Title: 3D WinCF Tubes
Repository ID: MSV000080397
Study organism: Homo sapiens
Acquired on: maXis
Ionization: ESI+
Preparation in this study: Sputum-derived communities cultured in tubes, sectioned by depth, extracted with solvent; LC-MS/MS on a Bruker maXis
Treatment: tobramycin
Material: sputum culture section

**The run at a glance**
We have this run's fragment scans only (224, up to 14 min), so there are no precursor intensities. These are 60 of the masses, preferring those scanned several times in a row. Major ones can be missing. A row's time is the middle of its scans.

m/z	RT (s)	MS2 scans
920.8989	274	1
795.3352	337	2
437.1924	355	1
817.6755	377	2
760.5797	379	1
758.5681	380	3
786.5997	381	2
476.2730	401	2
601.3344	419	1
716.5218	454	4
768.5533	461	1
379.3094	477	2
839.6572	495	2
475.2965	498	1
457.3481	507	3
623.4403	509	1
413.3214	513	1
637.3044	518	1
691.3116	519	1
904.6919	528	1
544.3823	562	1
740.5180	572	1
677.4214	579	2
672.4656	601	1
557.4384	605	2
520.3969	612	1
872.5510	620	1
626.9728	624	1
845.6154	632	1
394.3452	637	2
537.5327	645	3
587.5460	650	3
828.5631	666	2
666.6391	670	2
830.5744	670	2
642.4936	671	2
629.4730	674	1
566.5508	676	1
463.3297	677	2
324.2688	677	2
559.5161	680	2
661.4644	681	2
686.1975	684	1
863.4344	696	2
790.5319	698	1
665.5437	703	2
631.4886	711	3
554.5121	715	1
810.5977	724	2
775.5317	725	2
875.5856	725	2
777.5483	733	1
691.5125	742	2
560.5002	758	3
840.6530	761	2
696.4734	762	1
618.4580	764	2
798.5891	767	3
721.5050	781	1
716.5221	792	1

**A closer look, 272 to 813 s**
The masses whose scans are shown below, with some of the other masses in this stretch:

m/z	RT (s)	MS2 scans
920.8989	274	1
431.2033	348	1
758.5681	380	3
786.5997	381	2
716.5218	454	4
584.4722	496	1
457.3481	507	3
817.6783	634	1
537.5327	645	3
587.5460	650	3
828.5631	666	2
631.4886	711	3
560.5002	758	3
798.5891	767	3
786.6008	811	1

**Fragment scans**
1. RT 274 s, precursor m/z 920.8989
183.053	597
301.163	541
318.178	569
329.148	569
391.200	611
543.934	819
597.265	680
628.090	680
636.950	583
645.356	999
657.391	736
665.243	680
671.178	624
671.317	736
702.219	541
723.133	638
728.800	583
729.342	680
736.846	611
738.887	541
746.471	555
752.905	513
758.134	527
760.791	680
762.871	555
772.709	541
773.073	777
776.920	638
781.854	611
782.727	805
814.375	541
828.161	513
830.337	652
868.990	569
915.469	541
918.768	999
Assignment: Ion formula probably C59H118NO5+. Some main peaks are unassigned, so the spectrum may be mixed.

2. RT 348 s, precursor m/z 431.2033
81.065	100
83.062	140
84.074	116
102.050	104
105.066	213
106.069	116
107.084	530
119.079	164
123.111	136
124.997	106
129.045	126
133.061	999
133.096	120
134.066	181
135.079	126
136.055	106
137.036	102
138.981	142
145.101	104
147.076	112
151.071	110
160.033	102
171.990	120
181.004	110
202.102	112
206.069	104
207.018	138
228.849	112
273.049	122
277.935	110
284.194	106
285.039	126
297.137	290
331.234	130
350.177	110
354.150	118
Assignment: Fragments with one fitting formula: 145.101 C11H13+. No formula scored well. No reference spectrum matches.

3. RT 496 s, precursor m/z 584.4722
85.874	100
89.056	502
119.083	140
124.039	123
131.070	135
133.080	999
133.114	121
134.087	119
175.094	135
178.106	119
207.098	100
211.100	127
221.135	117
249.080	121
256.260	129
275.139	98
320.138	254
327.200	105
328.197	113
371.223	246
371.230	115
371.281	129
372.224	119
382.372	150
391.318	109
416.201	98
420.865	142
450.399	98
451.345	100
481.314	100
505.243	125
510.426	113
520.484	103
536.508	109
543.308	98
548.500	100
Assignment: Likely formula C30H62O9 ([M+NH4]+, ion C30H66NO9+). Some main peaks are unassigned, so the spectrum may be mixed.

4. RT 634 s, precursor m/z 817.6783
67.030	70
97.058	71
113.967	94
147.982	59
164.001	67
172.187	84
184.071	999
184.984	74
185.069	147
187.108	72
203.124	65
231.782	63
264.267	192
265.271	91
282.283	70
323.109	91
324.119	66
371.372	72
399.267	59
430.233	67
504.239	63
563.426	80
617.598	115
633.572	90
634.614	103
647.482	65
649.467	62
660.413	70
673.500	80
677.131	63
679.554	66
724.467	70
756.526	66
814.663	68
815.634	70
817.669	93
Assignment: A weak lead: PC O-38:2, C46H90NO7P, [M+NH4]+.
Annotated peaks:
- m/z 184.984 C3H6O7P+
- m/z 187.108 C8H15N2O3+
- m/z 264.267 C18H34N+
- m/z 324.119 C12H23NO7P+
- m/z 634.614 C41H80NO3+
- m/z 817.669 C46H94N2O7P+ precursor

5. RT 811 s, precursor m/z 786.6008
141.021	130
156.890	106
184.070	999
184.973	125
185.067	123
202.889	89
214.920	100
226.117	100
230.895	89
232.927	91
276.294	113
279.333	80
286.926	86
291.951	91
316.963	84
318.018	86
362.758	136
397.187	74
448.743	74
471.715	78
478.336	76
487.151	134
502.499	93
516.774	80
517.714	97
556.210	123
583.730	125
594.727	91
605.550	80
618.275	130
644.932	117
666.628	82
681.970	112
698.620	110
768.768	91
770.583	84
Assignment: Ion formula probably C44H85NO8P+.

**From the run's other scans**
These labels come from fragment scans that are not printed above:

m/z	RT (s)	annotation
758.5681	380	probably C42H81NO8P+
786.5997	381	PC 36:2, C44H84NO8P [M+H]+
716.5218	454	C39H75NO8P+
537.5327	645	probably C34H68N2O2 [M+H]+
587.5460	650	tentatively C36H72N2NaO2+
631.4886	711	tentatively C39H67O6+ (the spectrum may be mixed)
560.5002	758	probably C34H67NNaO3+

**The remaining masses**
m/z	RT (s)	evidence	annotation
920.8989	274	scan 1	tentatively C59H118NO5+ (the spectrum may be mixed)
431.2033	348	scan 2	unlabelled
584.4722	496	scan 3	probably C30H62O9 [M+NH4]+ (the spectrum may be mixed)
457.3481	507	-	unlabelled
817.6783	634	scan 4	tentatively PC O-38:2, C46H90NO7P [M+NH4]+
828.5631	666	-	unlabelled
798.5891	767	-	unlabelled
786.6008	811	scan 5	tentatively C44H85NO8P+